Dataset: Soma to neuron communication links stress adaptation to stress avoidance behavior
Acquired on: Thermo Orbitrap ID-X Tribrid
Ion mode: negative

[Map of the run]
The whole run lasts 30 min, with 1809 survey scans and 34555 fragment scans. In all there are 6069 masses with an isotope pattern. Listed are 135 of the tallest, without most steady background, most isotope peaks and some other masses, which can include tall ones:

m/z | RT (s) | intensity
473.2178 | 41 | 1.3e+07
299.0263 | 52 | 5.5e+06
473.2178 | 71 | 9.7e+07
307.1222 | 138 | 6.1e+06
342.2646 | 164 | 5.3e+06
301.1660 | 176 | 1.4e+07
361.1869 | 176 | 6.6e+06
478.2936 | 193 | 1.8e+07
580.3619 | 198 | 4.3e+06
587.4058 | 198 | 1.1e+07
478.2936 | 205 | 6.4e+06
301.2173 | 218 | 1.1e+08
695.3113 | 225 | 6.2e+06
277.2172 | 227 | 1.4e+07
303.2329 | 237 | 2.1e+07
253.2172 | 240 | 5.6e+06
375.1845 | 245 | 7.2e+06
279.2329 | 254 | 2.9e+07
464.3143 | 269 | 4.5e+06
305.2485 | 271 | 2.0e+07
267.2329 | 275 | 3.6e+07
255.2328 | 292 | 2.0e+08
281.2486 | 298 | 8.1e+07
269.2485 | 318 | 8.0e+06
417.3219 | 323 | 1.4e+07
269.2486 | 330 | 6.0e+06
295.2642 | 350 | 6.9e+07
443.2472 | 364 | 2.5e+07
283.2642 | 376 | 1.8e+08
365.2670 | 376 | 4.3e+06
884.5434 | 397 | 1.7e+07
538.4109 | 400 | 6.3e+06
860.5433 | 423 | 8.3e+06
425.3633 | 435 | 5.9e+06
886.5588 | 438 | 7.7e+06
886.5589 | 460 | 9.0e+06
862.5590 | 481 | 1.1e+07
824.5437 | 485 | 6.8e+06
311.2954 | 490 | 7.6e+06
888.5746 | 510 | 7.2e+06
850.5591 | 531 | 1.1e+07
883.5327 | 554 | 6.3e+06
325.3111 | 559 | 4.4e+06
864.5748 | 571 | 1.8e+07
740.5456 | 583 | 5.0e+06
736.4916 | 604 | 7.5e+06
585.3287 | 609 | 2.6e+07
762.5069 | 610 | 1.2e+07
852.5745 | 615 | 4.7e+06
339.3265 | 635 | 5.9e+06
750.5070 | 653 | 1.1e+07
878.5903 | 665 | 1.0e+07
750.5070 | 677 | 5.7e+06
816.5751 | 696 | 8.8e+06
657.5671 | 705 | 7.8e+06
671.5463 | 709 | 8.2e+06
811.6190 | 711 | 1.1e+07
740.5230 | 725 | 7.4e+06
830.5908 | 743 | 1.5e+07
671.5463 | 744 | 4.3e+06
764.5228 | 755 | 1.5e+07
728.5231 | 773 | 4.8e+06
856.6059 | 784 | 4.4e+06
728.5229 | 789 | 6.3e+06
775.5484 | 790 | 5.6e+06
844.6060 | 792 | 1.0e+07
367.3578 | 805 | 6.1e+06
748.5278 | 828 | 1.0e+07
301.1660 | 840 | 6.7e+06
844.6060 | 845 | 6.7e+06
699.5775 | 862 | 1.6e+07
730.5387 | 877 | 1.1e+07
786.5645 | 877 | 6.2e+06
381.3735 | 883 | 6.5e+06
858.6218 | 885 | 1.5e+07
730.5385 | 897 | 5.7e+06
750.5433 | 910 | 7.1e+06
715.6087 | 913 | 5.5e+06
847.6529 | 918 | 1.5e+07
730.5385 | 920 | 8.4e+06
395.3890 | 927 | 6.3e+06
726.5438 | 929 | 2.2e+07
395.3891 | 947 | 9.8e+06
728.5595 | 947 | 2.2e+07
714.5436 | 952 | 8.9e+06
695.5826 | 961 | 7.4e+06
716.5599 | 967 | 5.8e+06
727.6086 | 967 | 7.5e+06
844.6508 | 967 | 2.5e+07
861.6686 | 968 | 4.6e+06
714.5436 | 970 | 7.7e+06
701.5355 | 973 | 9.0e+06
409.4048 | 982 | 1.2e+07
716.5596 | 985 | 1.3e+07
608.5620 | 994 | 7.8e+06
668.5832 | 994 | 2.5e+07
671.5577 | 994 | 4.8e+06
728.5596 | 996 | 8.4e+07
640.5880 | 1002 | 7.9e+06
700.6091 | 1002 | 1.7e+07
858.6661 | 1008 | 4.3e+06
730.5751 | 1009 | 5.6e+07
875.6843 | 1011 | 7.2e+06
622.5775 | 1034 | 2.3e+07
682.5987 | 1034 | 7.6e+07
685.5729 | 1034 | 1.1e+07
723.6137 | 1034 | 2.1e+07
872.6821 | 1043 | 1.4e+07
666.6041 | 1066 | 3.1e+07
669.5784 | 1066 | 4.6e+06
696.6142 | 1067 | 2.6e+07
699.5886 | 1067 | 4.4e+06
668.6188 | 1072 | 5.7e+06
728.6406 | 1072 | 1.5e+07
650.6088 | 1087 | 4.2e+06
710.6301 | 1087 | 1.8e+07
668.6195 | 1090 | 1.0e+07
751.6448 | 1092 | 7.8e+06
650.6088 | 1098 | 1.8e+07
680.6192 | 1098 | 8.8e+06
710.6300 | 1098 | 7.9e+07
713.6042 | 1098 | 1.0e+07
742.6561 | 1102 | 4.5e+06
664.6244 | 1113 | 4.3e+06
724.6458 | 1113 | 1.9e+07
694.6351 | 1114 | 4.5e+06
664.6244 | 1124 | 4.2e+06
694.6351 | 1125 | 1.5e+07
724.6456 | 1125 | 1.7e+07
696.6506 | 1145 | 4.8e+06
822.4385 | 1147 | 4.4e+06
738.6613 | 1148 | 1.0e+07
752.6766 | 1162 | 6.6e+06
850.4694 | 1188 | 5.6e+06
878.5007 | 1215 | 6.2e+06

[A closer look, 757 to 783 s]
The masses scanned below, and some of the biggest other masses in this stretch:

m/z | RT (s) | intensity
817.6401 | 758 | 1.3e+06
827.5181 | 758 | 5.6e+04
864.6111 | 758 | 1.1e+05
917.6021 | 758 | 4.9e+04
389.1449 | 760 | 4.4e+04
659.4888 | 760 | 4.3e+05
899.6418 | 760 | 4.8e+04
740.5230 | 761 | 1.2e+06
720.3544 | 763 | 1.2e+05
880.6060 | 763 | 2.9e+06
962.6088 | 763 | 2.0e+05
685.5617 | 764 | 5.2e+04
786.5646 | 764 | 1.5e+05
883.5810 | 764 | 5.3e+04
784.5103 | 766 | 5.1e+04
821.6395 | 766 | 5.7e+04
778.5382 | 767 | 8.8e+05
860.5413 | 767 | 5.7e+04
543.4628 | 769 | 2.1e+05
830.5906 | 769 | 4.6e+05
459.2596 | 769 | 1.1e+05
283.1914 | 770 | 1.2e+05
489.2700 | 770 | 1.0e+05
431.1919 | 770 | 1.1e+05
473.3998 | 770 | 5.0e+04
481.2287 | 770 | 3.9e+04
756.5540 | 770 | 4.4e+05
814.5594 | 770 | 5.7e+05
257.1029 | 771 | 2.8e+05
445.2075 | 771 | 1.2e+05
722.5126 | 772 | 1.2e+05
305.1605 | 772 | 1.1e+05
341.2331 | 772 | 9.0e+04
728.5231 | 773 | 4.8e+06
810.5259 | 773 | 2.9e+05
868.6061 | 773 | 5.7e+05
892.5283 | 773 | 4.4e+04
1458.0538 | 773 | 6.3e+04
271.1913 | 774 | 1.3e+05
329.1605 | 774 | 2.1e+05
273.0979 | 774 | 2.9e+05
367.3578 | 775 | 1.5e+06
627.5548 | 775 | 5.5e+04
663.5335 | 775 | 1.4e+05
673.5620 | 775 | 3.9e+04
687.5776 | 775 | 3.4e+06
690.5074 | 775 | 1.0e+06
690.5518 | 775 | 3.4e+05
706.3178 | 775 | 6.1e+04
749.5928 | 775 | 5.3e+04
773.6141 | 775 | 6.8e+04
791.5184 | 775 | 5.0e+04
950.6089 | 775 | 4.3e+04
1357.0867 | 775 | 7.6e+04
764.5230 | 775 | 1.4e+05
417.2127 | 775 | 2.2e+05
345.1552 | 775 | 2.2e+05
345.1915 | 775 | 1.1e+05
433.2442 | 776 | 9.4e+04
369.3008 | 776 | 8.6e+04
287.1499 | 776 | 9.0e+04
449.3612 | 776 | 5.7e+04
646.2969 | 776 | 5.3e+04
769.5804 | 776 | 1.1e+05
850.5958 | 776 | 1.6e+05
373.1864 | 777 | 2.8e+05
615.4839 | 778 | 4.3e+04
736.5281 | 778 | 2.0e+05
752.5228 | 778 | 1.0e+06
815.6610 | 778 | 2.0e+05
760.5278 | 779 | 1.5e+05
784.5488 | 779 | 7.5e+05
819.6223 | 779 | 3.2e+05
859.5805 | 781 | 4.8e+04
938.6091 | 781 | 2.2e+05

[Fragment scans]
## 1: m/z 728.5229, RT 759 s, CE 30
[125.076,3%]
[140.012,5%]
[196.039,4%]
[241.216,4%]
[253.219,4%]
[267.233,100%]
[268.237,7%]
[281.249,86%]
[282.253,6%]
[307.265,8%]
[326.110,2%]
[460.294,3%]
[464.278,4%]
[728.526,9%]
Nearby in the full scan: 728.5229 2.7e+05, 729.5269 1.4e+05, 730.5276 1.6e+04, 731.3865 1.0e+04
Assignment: Level 3: PE 17:1_18:1 | C40H76NO8P | [M-H]-. Chain lengths come from the fragments; sn-positions and double-bond positions are open.
Peak formulas, by exact mass:
- 140.012 C2H7NO4P-
- 267.233 C17H31O2-
- 281.249 C18H33O2-
- 307.265 C20H35O2-
- 464.278 C22H43NO7P-
- 728.526 C40H75NO8P- precursor

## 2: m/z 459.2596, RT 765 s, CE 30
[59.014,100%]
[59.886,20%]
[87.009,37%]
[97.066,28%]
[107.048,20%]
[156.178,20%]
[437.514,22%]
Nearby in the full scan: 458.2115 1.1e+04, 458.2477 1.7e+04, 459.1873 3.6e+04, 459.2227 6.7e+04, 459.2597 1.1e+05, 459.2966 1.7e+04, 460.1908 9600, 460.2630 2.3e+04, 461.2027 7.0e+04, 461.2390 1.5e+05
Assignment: The ion is C23H39O9-. Another ion of the same compound would help confirm this.
Peak formulas, by exact mass:
- 59.014 C2H3O2-
- 87.009 C3H3O3-
- 97.066 C6H9O-

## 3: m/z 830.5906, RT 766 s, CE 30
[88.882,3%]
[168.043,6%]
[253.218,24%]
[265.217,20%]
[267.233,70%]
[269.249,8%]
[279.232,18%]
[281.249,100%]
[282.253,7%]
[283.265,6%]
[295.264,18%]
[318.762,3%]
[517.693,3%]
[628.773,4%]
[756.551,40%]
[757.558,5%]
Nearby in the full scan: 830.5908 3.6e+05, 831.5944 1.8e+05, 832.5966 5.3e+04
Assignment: Lipid: PC 17:1_18:1 (C43H82NO8P, [M+CH3COO]-).
Peak formulas, by exact mass:
- 168.043 C4H11NO4P-
- 253.218 C16H29O2-
- 265.217 C17H29O2-
- 267.233 C17H31O2-
- 269.249 C17H33O2-
- 279.232 C18H31O2-
- 281.249 C18H33O2-
- 295.264 C19H35O2-

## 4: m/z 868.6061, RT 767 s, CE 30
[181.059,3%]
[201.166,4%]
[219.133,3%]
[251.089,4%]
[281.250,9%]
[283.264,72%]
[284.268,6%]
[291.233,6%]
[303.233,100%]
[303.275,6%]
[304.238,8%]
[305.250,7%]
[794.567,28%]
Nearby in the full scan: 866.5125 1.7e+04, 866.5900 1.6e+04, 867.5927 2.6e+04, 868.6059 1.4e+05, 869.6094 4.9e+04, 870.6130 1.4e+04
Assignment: Lipid: PC 18:0_20:4 (C46H84NO8P, [M+CH3COO]-). Double-bond positions are not determined.
Peak formulas, by exact mass:
- 283.264 C18H35O2-
- 291.233 C19H31O2-
- 303.233 C20H31O2-

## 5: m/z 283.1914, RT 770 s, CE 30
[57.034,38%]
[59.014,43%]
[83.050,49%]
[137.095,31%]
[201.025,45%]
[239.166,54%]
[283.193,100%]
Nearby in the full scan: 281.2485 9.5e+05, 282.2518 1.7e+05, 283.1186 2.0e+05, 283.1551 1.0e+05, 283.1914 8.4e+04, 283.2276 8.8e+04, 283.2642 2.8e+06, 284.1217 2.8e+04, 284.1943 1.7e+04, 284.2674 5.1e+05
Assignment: Ion formula probably C16H27O4-. A better scan would help confirm this. The spectrum may be mixed.
Peak formulas, by exact mass:
- 57.034 C3H5O-
- 59.014 C2H3O2-
- 83.050 C5H7O-
- 239.166 C14H23O3-
- 283.193 C16H27O4- precursor

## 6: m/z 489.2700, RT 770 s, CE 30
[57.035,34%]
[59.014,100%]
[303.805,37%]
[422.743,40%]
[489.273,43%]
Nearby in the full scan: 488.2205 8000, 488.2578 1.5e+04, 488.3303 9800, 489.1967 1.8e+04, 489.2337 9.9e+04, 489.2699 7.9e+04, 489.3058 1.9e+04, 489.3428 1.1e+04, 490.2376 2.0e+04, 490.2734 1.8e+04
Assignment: Ion formula probably C24H41O10-. A better scan would help confirm this. The spectrum may be mixed.
Peak formulas, by exact mass:
- 57.035 C3H5O-
- 59.014 C2H3O2-
- 489.273 C24H41O10- precursor

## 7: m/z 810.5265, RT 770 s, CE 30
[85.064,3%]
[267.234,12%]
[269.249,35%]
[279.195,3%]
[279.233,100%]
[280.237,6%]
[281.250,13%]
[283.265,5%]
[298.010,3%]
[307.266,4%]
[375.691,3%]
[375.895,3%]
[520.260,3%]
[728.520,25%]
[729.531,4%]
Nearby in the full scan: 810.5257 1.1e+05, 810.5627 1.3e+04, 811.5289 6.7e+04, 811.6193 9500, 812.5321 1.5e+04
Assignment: Comes out with scan 1, and the two masses fit one molecule, C40H76NO8P, as [M-H]- there and [M-H+CH3COONa]- here. From this scan alone: Ion formula probably C44H77NO10P-. Another ion of the same compound would help confirm this.
Peak formulas, by exact mass:
- 269.249 C17H33O2-
- 279.233 C18H31O2-

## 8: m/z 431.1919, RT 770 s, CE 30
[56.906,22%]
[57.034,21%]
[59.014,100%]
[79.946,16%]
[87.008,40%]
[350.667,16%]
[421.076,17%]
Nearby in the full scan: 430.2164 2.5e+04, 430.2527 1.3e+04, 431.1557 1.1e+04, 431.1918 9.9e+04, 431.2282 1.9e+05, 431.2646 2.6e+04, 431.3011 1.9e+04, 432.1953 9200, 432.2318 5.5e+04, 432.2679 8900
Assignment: Ion formula probably C20H31O10-. The spectrum may be mixed.
Peak formulas, by exact mass:
- 57.034 C3H5O-
- 59.014 C2H3O2-
- 87.008 C3H3O3-

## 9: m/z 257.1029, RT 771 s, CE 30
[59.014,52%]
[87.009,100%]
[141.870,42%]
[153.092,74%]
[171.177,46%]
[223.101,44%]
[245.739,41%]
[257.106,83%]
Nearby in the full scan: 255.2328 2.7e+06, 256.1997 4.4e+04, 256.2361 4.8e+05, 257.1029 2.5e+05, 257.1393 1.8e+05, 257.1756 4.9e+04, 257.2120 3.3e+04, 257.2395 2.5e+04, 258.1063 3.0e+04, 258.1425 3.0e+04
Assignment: Ion formula probably C12H17O6-. The spectrum may be mixed.
Peak formulas, by exact mass:
- 59.014 C2H3O2-
- 87.009 C3H3O3-
- 153.092 C9H13O2-

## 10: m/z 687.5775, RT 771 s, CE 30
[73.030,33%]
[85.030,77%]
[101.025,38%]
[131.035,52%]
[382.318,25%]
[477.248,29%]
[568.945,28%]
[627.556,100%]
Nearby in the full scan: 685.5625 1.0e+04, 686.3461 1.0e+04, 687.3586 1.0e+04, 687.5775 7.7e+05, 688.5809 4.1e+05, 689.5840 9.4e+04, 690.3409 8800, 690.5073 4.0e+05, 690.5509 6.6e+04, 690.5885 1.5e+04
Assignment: Ion formula probably C40H79O8-. A better scan would help confirm this.
Peak formulas, by exact mass:
- 73.030 C3H5O2-
- 85.030 C4H5O2-
- 101.025 C4H5O3-
- 131.035 C5H7O4-
- 627.556 C38H75O6-

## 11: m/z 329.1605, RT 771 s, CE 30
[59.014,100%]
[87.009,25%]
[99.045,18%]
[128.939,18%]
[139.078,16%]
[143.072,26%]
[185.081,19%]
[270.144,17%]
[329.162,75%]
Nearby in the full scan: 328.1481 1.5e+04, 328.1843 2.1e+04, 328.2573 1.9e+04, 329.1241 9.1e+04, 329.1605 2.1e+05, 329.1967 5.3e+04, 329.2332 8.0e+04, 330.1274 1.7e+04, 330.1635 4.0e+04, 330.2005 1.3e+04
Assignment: Ion formula probably C16H25O7-. A better scan would help confirm this. The spectrum may be mixed.
Peak formulas, by exact mass:
- 59.014 C2H3O2-
- 87.009 C3H3O3-
- 99.045 C5H7O2-
- 143.072 C7H11O3-
- 185.081 C9H13O4-
- 329.162 C16H25O7- precursor

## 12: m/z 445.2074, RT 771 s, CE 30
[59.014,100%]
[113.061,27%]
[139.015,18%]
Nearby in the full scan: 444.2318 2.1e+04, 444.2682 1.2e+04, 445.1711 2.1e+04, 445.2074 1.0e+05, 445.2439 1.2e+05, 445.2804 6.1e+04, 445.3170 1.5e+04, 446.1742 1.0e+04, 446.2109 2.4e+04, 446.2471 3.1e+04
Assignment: Ion formula probably C21H33O10-. The spectrum may be mixed.
Peak formulas, by exact mass:
- 59.014 C2H3O2-
- 113.061 C6H9O2-

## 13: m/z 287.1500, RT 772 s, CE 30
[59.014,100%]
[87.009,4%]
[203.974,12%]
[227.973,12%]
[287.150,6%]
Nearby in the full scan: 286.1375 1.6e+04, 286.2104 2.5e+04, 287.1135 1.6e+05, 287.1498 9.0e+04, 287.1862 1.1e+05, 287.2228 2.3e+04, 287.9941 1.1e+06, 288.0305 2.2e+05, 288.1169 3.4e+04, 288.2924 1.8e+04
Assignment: Ion formula probably C14H23O6-. The spectrum may be mixed.
Peak formulas, by exact mass:
- 59.014 C2H3O2-
- 287.150 C14H23O6- precursor

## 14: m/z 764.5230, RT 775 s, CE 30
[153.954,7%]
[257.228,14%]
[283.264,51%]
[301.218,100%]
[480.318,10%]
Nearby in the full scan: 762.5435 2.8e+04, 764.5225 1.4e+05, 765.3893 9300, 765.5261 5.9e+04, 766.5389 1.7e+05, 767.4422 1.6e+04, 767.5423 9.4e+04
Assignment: Ion C43H75NO8P-, likely [M-H]- of C43H76NO8P; structure open. Class: Glycerophospholipids.
Peak formulas, by exact mass:
- 153.954 CHNO6P-
- 257.228 C19H29-
- 283.264 C18H35O2-
- 301.218 C20H29O2-

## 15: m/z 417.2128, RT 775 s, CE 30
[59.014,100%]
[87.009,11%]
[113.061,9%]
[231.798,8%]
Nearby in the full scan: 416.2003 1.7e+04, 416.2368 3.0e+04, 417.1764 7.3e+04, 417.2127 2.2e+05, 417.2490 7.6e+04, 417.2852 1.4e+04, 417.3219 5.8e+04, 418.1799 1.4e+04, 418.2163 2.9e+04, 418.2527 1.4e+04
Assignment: The ion is C20H33O9-.
Peak formulas, by exact mass:
- 59.014 C2H3O2-
- 87.009 C3H3O3-
- 113.061 C6H9O2-

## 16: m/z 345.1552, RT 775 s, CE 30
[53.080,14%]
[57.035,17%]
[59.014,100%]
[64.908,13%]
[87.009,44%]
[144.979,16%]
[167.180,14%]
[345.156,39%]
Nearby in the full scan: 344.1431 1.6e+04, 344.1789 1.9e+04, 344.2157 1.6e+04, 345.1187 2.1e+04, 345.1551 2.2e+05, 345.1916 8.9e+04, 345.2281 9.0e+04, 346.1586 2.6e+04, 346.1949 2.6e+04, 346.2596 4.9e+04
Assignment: The ion is C16H25O8-.
Peak formulas, by exact mass:
- 57.035 C3H5O-
- 59.014 C2H3O2-
- 87.009 C3H3O3-
- 167.180 C12H23-
- 345.156 C16H25O8- precursor

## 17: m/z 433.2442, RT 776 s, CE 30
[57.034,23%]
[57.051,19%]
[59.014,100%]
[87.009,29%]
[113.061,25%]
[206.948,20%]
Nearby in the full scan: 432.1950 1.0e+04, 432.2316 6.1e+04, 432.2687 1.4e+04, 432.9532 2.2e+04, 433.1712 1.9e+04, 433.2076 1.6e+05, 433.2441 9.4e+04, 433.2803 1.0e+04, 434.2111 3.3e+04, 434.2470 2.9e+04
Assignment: Ion formula probably C21H37O9-. The spectrum may be mixed.
Peak formulas, by exact mass:
- 57.034 C3H5O-
- 59.014 C2H3O2-
- 87.009 C3H3O3-
- 113.061 C6H9O2-

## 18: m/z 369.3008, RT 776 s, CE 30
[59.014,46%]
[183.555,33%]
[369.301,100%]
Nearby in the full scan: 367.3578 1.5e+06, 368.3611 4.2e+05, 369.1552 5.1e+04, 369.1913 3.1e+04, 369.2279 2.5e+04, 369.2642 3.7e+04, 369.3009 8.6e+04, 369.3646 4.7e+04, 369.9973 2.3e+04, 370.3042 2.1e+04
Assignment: The ion is C22H41O4-. A better scan would help confirm this. The spectrum may be mixed.
Peak formulas, by exact mass:
- 59.014 C2H3O2-
- 369.301 C22H41O4- precursor

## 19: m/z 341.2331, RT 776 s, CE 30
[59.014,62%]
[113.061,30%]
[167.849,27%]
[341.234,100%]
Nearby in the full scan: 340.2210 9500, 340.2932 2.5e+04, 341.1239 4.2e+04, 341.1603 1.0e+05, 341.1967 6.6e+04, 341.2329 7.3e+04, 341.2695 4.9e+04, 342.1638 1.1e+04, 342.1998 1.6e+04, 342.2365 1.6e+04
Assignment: The ion is C19H33O5-.
Peak formulas, by exact mass:
- 59.014 C2H3O2-
- 113.061 C6H9O2-
- 341.234 C19H33O5- precursor

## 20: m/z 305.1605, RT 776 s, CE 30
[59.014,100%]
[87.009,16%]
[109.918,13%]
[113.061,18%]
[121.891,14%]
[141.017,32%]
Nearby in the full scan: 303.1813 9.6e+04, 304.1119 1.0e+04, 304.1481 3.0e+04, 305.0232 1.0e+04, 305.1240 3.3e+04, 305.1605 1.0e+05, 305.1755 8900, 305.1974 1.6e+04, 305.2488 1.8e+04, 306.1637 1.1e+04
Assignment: The ion is C14H25O7-. A better scan would help confirm this.
Peak formulas, by exact mass:
- 59.014 C2H3O2-
- 87.009 C3H3O3-
- 113.061 C6H9O2-

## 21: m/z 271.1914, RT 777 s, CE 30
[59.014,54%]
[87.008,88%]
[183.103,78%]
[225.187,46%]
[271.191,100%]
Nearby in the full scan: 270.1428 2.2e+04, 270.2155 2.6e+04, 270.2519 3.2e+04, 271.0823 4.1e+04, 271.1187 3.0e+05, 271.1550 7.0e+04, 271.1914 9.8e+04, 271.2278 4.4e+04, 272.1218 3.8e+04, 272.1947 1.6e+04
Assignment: The ion is C15H27O4-.
Peak formulas, by exact mass:
- 59.014 C2H3O2-
- 87.008 C3H3O3-
- 183.103 C10H15O3-
- 271.191 C15H27O4- precursor

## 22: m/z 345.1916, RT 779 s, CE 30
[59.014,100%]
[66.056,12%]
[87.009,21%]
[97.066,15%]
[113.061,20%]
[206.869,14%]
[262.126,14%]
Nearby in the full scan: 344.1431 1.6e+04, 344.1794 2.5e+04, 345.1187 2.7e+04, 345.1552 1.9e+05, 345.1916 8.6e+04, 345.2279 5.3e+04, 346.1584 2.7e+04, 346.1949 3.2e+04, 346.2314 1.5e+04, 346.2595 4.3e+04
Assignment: The ion is C17H29O7-.
Peak formulas, by exact mass:
- 59.014 C2H3O2-
- 87.009 C3H3O3-
- 97.066 C6H9O-
- 113.061 C6H9O2-

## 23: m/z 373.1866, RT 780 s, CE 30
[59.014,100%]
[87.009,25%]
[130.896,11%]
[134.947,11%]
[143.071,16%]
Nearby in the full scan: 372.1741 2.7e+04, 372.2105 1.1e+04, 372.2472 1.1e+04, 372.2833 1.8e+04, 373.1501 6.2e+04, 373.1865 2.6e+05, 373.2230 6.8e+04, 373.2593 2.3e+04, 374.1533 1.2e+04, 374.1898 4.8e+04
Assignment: The ion is C18H29O8-.
Peak formulas, by exact mass:
- 59.014 C2H3O2-
- 87.009 C3H3O3-
- 143.071 C7H11O3-

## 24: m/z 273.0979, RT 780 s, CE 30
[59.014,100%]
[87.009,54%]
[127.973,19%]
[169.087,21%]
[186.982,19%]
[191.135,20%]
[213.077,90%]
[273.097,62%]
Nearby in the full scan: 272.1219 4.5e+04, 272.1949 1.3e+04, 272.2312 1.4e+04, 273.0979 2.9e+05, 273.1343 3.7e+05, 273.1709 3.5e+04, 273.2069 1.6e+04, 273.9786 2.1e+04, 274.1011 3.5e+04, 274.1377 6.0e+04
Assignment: The ion is C12H17O7-.
Peak formulas, by exact mass:
- 59.014 C2H3O2-
- 87.009 C3H3O3-
- 169.087 C9H13O3-
- 213.077 C10H13O5-
- 273.097 C12H17O7- precursor

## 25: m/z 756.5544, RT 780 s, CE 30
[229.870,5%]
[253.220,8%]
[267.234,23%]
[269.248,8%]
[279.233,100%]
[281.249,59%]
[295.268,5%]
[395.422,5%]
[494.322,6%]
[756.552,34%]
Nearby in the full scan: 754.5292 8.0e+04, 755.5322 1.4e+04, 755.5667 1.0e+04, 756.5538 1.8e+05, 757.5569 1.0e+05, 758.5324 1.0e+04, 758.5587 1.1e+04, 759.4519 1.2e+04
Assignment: Ion C42H79NO8P-, likely [M-H]- of C42H80NO8P; structure open. Class: Glycerophospholipids.
Peak formulas, by exact mass:
- 267.234 C17H31O2-
- 269.248 C17H33O2-
- 279.233 C18H31O2-
- 281.249 C18H33O2-
- 756.552 C42H79NO8P- precursor

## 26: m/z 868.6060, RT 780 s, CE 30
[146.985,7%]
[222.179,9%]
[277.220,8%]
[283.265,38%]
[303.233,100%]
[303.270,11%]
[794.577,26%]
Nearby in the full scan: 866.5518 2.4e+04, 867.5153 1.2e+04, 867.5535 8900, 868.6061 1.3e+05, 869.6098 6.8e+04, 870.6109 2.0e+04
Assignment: Ion C48H87NO10P-, likely [M+CH3COO]- of C46H84NO8P; structure open. Class: Glycerophospholipids.
Peak formulas, by exact mass:
- 146.985 C4H4O4P-
- 283.265 C18H35O2-
- 303.233 C20H31O2-

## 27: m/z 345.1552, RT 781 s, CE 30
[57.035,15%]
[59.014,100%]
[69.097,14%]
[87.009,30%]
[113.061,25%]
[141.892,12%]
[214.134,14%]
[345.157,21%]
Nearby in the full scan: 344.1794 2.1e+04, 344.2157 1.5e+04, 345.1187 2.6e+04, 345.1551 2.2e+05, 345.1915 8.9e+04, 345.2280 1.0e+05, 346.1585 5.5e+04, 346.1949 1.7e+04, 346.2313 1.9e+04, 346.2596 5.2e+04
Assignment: The ion is C16H25O8-.
Peak formulas, by exact mass:
- 57.035 C3H5O-
- 59.014 C2H3O2-
- 87.009 C3H3O3-
- 113.061 C6H9O2-
- 345.157 C16H25O8- precursor

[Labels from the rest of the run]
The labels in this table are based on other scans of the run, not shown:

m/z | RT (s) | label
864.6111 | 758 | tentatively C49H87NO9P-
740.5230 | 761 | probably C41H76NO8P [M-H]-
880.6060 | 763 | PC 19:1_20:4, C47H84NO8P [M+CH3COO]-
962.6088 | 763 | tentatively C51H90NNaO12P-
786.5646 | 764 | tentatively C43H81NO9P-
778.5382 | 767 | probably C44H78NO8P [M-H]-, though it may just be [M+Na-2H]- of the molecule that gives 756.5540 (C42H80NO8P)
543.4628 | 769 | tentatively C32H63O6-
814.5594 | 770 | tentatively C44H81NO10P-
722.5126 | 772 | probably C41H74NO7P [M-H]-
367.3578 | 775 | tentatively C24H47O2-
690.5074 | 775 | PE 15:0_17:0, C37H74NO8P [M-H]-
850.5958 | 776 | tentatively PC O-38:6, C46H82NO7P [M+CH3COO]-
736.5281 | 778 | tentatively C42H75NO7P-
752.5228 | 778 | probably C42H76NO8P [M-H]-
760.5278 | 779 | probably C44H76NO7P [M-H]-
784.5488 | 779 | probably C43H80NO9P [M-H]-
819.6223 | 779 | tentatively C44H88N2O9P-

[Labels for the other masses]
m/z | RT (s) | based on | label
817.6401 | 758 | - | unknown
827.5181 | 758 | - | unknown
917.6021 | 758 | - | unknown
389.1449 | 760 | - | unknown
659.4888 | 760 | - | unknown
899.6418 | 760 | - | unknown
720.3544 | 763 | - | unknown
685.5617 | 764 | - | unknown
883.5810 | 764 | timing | probably [M+NO3]- of the molecule that gives 880.6060 (PC 19:1_20:4)
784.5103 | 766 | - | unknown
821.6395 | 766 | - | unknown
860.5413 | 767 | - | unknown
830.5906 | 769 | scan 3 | PC 17:1_18:1, C43H82NO8P [M+CH3COO]-
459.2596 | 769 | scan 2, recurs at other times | probably C23H39O9- (perhaps background, or a peak's tail)
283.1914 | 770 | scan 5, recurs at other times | tentatively C16H27O4- (the spectrum may be mixed) (perhaps background, or a peak's tail)
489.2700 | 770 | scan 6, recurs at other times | tentatively C24H41O10- (the spectrum may be mixed) (perhaps background, or a peak's tail)
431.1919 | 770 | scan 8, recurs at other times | tentatively C20H31O10- (the spectrum may be mixed) (perhaps background, or a peak's tail)
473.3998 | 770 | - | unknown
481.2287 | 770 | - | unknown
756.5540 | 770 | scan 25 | probably C42H80NO8P [M-H]-
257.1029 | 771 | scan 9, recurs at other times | tentatively C12H17O6- (the spectrum may be mixed) (perhaps background, or a peak's tail)
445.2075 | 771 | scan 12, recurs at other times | tentatively C21H33O10- (the spectrum may be mixed) (perhaps background, or a peak's tail)
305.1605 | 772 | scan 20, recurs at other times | probably C14H25O7- (perhaps background, or a peak's tail)
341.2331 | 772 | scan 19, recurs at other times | C19H33O5- (perhaps background, or a peak's tail)
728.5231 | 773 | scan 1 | PE 17:1_18:1, C40H76NO8P [M-H]-
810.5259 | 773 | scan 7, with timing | tentatively C44H77NO10P-, though it may just be [M-H+CH3COONa]- of the molecule that gives 728.5231 (PE 17:1_18:1)
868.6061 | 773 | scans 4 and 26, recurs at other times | PC 18:0_20:4, C46H84NO8P [M+CH3COO]- (perhaps background, or a peak's tail)
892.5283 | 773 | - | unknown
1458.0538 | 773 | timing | probably [2M-H]- of the molecule that gives 728.5231 (PE 17:1_18:1)
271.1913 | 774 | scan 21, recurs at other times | C15H27O4- (perhaps background, or a peak's tail)
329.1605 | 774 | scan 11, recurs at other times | tentatively C16H25O7- (the spectrum may be mixed) (perhaps background, or a peak's tail)
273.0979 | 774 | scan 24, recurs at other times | C12H17O7- (perhaps background, or a peak's tail)
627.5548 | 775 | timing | probably [M-H]- of the molecule that gives 687.5776 (tentatively C38H76O6)
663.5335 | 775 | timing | probably [M+Cl]- of the molecule that gives 687.5776 (tentatively C38H76O6)
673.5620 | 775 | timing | probably [M+HCOO]- of the molecule that gives 687.5776 (tentatively C38H76O6)
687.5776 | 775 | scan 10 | tentatively C40H79O8-, which with 627.5548, 673.5620, 663.5335 and 690.5518 fits [M+CH3COO]- of C38H76O6
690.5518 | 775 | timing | probably [M+NO3]- of the molecule that gives 687.5776 (tentatively C38H76O6)
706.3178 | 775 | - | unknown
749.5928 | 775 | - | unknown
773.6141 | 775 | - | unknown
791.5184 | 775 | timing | probably [M+NO3]- of the molecule that gives 728.5231 (PE 17:1_18:1)
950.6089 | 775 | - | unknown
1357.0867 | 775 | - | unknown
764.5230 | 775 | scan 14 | probably C43H76NO8P [M-H]-
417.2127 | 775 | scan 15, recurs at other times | C20H33O9- (perhaps background, or a peak's tail)
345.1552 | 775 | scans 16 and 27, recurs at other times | C16H25O8- (perhaps background, or a peak's tail)
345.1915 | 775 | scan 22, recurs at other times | C17H29O7- (perhaps background, or a peak's tail)
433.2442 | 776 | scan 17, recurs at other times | tentatively C21H37O9- (the spectrum may be mixed) (perhaps background, or a peak's tail)
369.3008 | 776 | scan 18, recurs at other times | probably C22H41O4- (the spectrum may be mixed) (perhaps background, or a peak's tail)
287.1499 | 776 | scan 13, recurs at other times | tentatively C14H23O6- (the spectrum may be mixed) (perhaps background, or a peak's tail)
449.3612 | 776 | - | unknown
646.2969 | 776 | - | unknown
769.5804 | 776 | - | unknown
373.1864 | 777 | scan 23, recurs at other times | C18H29O8- (perhaps background, or a peak's tail)
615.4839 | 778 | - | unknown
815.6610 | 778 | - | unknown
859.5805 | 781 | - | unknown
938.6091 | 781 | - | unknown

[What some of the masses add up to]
- At 763 s, 2 masses probably come from one molecule, PC 19:1_20:4 (C47H84NO8P): 880.6060 [M+CH3COO]- and 883.5810 [M+NO3]-.
- At 773 s, 3 masses probably come from one molecule, PE 17:1_18:1 (C40H76NO8P): 728.5231 [M-H]-, 791.5184 [M+NO3]- and 1458.0538 [2M-H]-.
- At 775 s, 5 masses probably come from one molecule, C38H76O6: 687.5776 [M+CH3COO]-, 627.5548 [M-H]-, 673.5620 [M+HCOO]-, 663.5335 [M+Cl]- and 690.5518 [M+NO3]-.